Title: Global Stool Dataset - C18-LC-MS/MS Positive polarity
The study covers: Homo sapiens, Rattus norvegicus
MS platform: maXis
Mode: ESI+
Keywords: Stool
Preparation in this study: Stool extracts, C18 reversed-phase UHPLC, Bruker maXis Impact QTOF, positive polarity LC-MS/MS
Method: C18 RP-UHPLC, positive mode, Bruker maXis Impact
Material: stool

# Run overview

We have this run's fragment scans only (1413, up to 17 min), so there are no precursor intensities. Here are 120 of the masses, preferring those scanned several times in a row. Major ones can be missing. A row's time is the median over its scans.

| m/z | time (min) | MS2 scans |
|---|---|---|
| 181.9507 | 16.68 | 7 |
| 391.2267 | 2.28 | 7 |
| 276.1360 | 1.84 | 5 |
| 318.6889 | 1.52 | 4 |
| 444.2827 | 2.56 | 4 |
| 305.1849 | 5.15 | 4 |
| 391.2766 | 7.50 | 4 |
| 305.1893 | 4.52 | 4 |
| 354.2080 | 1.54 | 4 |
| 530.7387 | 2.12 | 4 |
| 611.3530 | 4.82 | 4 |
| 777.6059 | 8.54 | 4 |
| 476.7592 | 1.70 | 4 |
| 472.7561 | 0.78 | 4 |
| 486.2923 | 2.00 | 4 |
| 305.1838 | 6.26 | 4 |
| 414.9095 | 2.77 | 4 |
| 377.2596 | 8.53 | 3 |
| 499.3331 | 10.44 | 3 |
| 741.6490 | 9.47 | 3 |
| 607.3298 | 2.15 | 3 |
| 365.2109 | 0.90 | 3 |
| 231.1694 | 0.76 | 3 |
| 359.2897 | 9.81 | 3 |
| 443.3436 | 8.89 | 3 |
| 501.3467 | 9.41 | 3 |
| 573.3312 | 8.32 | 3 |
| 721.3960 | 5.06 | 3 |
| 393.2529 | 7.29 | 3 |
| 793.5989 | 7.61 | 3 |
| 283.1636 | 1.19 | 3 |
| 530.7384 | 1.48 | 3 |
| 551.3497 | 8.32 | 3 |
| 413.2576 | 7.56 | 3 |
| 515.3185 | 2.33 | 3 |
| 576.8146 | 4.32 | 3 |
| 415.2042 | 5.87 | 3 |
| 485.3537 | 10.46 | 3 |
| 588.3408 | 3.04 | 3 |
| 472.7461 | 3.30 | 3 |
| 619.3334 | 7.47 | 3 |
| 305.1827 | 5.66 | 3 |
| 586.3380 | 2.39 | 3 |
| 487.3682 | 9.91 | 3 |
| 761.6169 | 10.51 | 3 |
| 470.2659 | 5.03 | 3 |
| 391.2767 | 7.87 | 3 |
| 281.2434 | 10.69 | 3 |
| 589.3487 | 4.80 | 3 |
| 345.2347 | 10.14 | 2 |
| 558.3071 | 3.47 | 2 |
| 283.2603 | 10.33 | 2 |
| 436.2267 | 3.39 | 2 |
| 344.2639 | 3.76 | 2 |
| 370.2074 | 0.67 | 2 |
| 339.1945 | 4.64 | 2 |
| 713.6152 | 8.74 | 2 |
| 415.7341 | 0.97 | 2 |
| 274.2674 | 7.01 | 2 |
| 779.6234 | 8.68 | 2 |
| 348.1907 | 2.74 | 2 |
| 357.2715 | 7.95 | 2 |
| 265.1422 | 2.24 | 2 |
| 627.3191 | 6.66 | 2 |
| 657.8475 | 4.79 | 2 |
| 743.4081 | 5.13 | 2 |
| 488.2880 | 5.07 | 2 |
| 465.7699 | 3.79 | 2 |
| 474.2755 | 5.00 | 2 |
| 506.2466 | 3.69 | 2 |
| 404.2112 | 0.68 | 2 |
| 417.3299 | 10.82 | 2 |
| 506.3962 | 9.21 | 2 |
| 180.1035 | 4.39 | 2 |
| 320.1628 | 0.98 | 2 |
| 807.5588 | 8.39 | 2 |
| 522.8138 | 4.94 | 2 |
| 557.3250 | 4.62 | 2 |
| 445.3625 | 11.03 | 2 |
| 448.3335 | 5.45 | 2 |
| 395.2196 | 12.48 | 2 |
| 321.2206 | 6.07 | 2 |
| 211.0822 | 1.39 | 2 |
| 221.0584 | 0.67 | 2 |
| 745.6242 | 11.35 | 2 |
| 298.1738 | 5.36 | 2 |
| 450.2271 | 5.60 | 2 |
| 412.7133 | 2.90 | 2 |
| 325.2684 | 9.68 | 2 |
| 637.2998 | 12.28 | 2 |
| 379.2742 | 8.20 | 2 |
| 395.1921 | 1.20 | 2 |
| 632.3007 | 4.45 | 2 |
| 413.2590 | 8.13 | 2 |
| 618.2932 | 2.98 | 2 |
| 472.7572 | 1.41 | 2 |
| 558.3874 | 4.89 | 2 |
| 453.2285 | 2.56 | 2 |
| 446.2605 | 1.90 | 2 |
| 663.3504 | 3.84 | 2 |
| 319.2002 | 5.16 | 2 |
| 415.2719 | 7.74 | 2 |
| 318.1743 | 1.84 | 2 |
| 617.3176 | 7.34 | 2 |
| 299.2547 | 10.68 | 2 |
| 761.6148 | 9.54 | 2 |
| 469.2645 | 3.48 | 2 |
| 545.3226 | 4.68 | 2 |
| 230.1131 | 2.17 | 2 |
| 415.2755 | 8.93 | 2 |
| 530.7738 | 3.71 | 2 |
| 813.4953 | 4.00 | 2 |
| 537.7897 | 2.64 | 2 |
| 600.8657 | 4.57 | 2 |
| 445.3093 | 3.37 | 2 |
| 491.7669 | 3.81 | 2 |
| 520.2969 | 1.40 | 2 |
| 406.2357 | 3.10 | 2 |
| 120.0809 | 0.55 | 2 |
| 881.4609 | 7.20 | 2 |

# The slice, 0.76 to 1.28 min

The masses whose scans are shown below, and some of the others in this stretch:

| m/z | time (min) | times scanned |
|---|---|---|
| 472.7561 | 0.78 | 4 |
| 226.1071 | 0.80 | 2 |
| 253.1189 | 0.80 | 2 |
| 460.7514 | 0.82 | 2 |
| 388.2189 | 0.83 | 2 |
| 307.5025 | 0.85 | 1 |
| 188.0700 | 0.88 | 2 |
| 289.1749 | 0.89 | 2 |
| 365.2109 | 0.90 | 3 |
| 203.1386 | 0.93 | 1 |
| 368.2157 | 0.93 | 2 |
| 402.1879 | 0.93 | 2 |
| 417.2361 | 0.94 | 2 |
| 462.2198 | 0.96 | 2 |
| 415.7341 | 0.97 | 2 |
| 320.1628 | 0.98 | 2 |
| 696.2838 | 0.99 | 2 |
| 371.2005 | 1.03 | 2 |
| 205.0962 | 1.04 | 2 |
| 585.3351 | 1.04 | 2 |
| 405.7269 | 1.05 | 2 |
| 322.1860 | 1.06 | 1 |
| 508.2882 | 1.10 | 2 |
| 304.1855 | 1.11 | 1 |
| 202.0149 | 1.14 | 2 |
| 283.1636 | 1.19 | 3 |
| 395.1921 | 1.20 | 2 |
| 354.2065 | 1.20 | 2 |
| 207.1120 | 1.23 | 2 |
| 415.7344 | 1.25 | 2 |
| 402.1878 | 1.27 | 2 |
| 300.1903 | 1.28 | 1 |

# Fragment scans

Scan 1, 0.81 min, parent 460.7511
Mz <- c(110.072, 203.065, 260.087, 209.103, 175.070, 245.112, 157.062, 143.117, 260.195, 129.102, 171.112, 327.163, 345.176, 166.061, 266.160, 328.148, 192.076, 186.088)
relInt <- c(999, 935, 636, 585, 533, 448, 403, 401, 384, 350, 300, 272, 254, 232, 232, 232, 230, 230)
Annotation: No annotation.

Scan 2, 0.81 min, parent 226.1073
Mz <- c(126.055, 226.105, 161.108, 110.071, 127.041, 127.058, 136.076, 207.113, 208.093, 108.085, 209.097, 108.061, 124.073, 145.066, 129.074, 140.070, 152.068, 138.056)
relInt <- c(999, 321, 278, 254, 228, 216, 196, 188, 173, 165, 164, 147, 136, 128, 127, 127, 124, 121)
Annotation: Ion C11H16NO4+, likely [M+H]+ of C11H15NO4; structure open.

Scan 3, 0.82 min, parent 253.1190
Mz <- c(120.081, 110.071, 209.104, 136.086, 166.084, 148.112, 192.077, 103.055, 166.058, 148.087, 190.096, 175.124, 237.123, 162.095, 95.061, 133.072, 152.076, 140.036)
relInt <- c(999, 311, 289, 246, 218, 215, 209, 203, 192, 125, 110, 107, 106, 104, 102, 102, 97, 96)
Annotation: Ion formula probably C12H17N2O4+. A better scan would help confirm this. Estimated probability 0.78.
Annotated peaks:
95.061 = C5H7N2+
120.081 = C8H10N+
148.112 = C10H14N+

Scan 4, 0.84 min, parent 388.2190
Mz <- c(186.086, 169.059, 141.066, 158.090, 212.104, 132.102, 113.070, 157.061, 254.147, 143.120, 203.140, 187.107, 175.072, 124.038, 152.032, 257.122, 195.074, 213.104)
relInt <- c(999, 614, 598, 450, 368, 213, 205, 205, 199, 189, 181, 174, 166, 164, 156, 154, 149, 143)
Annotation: Ion C16H30N5O6+, likely [M+H]+ of C16H29N5O6; structure open. Estimated probability 0.96.
Annotated peaks:
113.070 = C5H9N2O+
124.038 = C6H6NO2+
132.102 = C6H14NO2+
141.066 = C6H9N2O2+
157.061 = C6H9N2O3+
175.072 = C6H11N2O4+
186.086 = C7H12N3O3+
187.107 = C8H15N2O3+
257.122 = C10H17N4O4+

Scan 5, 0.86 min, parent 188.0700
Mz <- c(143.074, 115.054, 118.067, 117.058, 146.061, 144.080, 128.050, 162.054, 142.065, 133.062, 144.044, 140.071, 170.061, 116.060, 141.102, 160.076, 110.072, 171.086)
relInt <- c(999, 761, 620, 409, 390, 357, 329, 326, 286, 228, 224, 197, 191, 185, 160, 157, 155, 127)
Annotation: The ion is C11H10NO2+. Estimated probability 0.97.
Annotated peaks:
115.054 = C9H7+ (loss of C2H3NO2)
128.050 = C9H6N+ (loss of C2H4O2)
142.065 = C10H8N+ (loss of CH2O2)
144.044 = C9H6NO+ (loss of C2H4O)
160.076 = C10H10NO+ (loss of CO)
162.054 = C9H8NO2+ (loss of C2H2)
170.061 = C11H8NO+ (loss of H2O)

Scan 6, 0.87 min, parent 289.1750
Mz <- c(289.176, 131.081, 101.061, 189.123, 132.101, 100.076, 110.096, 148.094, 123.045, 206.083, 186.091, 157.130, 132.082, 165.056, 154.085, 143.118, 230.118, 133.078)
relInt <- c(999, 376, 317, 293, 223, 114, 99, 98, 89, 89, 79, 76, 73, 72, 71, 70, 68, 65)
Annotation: Mass differences fit C6H10O4 to 143.118. Small ions: 110.096 C7H12N+.

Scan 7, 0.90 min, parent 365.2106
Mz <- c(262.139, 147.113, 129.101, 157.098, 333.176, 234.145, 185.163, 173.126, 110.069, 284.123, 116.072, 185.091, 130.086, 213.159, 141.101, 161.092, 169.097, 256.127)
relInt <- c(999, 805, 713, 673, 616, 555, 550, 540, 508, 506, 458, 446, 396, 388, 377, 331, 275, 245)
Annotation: Unknown.

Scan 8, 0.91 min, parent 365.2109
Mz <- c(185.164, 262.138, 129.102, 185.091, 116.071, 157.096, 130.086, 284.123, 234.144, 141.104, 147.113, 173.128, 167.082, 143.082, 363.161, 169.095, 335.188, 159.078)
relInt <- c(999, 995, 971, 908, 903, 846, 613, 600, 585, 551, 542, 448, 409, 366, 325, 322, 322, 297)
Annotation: Small ions: 116.071 C5H10NO2+.

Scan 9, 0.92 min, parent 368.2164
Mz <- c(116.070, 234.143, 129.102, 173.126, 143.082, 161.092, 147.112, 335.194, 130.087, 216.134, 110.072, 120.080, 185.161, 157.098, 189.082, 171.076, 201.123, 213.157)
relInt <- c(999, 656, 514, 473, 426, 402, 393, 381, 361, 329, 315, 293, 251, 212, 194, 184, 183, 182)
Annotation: Small ions: 130.087 C6H12NO2+, 116.070 C5H10NO2+.

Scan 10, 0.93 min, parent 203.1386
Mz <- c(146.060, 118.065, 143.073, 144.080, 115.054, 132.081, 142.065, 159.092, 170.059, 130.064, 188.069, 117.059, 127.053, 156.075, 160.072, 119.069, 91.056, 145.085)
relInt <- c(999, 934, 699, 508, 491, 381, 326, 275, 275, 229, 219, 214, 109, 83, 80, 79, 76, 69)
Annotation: The ion is C9H19N2O3+. Some main peaks are unassigned, so the spectrum may be mixed.

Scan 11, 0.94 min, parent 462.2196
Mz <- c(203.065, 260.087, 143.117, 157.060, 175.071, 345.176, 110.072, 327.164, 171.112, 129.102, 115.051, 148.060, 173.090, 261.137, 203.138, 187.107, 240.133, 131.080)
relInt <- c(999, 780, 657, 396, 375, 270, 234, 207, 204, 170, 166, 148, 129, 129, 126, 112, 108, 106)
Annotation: Small ions: 131.080 C5H11N2O2+.

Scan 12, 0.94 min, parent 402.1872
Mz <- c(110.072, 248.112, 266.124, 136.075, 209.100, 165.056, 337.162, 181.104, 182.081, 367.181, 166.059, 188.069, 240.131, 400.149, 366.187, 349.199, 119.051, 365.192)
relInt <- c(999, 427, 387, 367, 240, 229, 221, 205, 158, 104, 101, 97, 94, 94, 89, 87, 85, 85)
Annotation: Formula candidates: C17H28N3O8+ 0.11.

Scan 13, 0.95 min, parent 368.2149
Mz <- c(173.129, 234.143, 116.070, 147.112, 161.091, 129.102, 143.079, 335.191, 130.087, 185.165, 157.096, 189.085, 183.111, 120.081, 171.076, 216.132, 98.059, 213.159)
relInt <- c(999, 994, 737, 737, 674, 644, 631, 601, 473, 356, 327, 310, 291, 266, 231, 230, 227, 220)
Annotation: Small ions: 161.091 C6H13N2O3+, 130.087 C6H12NO2+, 120.081 C8H10N+, 116.070 C5H10NO2+.

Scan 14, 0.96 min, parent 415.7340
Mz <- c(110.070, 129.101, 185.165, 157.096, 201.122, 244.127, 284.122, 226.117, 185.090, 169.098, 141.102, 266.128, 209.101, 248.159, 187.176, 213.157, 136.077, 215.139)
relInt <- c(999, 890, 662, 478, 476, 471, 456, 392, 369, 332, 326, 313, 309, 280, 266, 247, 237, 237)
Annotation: Small ions: 136.077 C8H10NO+.

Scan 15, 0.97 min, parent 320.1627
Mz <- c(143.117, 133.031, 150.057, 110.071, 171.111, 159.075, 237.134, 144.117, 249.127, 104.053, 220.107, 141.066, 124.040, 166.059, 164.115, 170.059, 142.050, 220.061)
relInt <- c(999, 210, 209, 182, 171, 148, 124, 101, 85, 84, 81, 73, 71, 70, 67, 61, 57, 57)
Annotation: Ion formula probably C13H26N3O4S+. Estimated probability 0.59.
Possible structures for C13H25N3O4S [M+H]+ (probability):
Val-Ala-Met, CSCCC(NC(=O)C(C)NC(=O)C(N)C(C)C)C(=O)O (0.15)
Gly-Leu-Met, CSCCC(NC(=O)C(CC(C)C)NC(=O)CN)C(=O)O (0.09)
Ala-Val-Met, CSCCC(NC(=O)C(NC(=O)C(C)N)C(C)C)C(=O)O (0.07)
Gly-Ile-Met, CCC(C)C(NC(=O)CN)C(=O)NC(CCSC)C(=O)O (0.03)
something else (0.66)
Annotated peaks:
104.053 = C4H10NS+
110.071 = C5H8N3+
124.040 = C6H6NO2+
133.031 = C5H9O2S+
141.066 = C6H9N2O2+
142.050 = C6H8NO3+
143.117 = C7H15N2O+
150.057 = C5H12NO2S+
159.075 = C6H11N2O3+
171.111 = C8H15N2O2+
220.107 = C11H14N3O2+
249.127 = C10H21N2O3S+ (loss of C3H5NO)

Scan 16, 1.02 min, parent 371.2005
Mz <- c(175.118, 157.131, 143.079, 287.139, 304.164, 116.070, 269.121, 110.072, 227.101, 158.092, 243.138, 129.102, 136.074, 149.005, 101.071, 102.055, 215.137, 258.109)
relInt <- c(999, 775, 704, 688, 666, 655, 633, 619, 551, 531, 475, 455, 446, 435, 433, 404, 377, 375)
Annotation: Small ions: 116.070 C5H10NO2+, 102.055 C4H8NO2+, 101.071 C4H9N2O+.

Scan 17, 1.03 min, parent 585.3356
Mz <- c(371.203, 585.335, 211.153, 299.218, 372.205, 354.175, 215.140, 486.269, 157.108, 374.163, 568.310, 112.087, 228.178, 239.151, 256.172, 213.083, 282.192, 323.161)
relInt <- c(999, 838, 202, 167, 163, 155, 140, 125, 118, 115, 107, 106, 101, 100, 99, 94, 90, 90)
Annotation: Ion C25H45N8O8+, likely [M+H]+ of C25H44N8O8; structure open. Estimated probability 0.94.
Possible structures for C25H44N8O8 [M+H]+ (probability):
CC(C)C(NC(=O)C1CCCN1C(=O)C(CC(=O)O)NC(=O)C(NC(=O)C(N)CCCNC(=N)N)C(C)C)C(=O)O (in silico) (0.17)
something else (0.83)
Annotated peaks:
112.087 = C5H10N3+
157.108 = C6H13N4O+
299.218 = C13H27N6O2+
323.161 = C16H23N2O5+
374.163 = C14H24N5O7+
568.310 = C25H42N7O8+ (loss of NH3)
585.335 = precursor

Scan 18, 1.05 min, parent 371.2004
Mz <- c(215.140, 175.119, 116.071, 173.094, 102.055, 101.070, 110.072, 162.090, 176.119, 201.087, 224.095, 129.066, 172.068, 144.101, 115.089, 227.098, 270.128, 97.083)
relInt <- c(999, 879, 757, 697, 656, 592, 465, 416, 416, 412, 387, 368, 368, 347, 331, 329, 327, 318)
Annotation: Small ions: 116.071 C5H10NO2+, 102.055 C4H8NO2+, 101.070 C4H9N2O+.

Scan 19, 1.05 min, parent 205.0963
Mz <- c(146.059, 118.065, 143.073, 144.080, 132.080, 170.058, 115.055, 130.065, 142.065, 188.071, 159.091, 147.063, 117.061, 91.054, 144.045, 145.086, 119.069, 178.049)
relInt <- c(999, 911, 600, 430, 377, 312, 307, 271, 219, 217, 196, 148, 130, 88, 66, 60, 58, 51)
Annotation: Neutral formula C11H12N2O2 ([M+H]+); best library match Tryptophan, SMILES C(c1c[nH]c2ccccc12)C(N)C(=O)O. A positional isomer or stereoisomer could give the same spectrum.
Annotated peaks:
91.054 = C7H7+
115.055 = C9H7+ (loss of C2H6N2O2)
118.065 = C8H8N+ from *c1c[nH]c2ccccc12
130.065 = C9H8N+ indolylmethyl (quinolinium)
132.080 = C9H10N+ from *Cc1c[nH]c2ccccc12
142.065 = C10H8N+ (loss of CH5NO2)
144.080 = C10H10N+ (loss of CH3NO2)
146.059 = C9H8NO+ (loss of C2H5NO)
159.091 = C10H11N2+ tryptophan immonium
170.058 = C11H8NO+ (loss of H2O + NH3)
188.071 = C11H10NO2+ (loss of NH3)

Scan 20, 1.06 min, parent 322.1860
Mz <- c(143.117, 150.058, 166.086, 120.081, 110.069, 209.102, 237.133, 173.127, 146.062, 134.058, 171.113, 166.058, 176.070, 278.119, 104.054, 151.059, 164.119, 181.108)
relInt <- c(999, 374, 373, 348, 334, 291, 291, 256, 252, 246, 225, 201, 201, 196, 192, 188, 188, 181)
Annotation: Ion formula probably C14H28NO7+. This ion alone may not settle the call. Some main peaks are unassigned, so the spectrum may be mixed.

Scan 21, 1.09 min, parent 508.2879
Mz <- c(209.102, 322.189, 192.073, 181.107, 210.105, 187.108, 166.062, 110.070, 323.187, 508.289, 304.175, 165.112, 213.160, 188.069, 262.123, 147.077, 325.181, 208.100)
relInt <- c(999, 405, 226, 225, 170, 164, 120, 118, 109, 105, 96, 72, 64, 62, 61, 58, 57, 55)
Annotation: Ion C23H38N7O6+, likely [M+H]+ of C23H37N7O6; structure open. Estimated probability 0.77.
Annotated peaks:
110.070 = C5H8N3+
147.077 = C5H11N2O3+
165.112 = C7H17O4+
187.108 = C8H15N2O3+
188.069 = C11H10NO2+
213.160 = C11H21N2O2+
508.289 = precursor

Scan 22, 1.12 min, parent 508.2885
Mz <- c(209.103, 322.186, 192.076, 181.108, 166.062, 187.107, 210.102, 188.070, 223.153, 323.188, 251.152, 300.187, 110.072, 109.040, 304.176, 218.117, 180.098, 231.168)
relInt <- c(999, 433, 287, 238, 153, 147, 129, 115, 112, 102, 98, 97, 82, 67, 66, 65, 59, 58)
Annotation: Ion C23H38N7O6+, likely [M+H]+ of C23H37N7O6; structure open. Estimated probability 0.78. Likely class: Polypeptides.
Annotated peaks:
109.040 = C5H5N2O+
181.108 = C8H13N4O+
187.107 = C8H15N2O3+
188.070 = C11H10NO2+
192.076 = C9H10N3O2+
210.102 = C13H12N3+
218.117 = C13H16NO2+
251.152 = C17H19N2+
300.187 = C9H26N5O6+
322.186 = C15H24N5O3+

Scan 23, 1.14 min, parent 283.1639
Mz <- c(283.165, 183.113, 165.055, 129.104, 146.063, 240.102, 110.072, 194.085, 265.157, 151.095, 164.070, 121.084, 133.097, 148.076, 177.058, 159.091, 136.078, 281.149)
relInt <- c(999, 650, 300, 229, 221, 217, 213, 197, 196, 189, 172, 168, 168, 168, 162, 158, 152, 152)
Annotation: Small ions: 121.084 C5H13O3+.

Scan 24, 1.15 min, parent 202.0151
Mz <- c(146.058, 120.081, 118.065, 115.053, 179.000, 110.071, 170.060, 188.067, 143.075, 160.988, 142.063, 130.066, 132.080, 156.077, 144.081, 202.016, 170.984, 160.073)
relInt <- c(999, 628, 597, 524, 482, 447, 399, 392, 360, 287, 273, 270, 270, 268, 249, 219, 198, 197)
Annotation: Unknown.

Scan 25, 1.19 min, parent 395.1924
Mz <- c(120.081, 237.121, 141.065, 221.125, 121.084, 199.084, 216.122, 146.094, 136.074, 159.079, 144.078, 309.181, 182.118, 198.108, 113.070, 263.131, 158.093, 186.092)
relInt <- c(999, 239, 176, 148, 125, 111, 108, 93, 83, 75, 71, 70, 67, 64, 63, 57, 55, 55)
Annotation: Ion C18H27N4O6+, likely [M+H]+ of C18H26N4O6; structure open. A better scan would help confirm this. Estimated probability 0.92.
Possible structures for C18H26N4O6 [M+H]+ (probability):
CC(NC(=O)C(Cc1ccccc1)NC(=O)C(NC(=O)CN)C(C)O)C(=O)O (in silico) (0.18)
something else (0.82)
Annotated peaks:
113.070 = C5H9N2O+
120.081 = C8H10N+
141.065 = C6H9N2O2+
158.093 = C6H12N3O2+
182.118 = C10H16NO2+
186.092 = C12H12NO+
198.108 = C5H16N3O5+
216.122 = C10H18NO4+
309.181 = C16H25N2O4+ (loss of C2H2N2O2)

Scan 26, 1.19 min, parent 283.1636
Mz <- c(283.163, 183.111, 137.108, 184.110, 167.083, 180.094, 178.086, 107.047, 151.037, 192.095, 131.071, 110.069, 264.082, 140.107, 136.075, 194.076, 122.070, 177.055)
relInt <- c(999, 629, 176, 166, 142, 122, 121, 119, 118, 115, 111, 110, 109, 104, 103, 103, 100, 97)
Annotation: Small ions: 137.108 C8H13N2+. Formula candidates: C14H23N2O4+ 0.41.

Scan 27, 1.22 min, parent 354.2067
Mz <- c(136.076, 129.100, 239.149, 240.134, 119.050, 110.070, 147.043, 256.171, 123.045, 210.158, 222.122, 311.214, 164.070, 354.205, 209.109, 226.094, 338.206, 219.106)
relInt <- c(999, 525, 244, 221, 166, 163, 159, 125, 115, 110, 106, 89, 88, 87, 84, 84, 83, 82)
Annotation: Ion formula probably C22H28NO3+. Estimated probability 0.82.
Annotated peaks:
119.050 = C8H7O+
136.076 = C8H10NO+
147.043 = C9H7O2+
164.070 = C9H10NO2+
256.171 = C17H22NO+ (loss of C5H6O2)
354.205 = precursor

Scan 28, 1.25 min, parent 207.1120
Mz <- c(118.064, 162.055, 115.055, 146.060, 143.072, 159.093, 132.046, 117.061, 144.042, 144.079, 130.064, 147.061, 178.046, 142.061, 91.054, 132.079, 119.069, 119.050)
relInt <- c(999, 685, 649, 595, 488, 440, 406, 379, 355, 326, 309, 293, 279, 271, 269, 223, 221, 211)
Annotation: Ion C11H15N2O2+, likely [M+H]+ of C11H14N2O2; structure open. Some main peaks are unassigned, so the spectrum may be mixed.

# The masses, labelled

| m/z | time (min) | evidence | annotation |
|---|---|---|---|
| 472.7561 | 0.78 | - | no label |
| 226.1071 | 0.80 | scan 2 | probably C11H15NO4 [M+H]+ |
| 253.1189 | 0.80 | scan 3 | tentatively C12H17N2O4+ |
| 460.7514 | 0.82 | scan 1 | no label |
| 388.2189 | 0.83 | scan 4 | probably C16H29N5O6 [M+H]+ |
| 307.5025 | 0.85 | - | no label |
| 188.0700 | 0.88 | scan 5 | C11H10NO2+ |
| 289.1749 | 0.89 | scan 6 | no label |
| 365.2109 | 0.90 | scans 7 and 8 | no label |
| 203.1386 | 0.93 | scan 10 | probably C9H19N2O3+ (the spectrum may be mixed) |
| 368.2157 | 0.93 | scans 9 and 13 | no label |
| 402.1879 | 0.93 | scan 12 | no label |
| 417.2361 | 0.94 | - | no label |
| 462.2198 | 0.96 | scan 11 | no label |
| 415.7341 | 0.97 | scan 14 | no label |
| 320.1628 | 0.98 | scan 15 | tentatively C13H26N3O4S+ |
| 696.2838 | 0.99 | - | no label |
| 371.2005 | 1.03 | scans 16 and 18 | no label |
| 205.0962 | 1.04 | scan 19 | putatively Tryptophan, C11H12N2O2 [M+H]+ |
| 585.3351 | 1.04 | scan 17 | probably C25H44N8O8 [M+H]+ |
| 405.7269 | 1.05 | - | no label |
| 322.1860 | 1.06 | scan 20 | tentatively C14H28NO7+ (the spectrum may be mixed) |
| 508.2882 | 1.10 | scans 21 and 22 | probably C23H37N7O6 [M+H]+ |
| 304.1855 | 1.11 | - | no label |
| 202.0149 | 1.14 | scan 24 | no label |
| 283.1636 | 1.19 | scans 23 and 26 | no label |
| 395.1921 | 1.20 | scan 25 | probably C18H26N4O6 [M+H]+ |
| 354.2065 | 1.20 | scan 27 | tentatively C22H28NO3+ |
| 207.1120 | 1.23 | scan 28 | probably C11H14N2O2 [M+H]+ (the spectrum may be mixed) |
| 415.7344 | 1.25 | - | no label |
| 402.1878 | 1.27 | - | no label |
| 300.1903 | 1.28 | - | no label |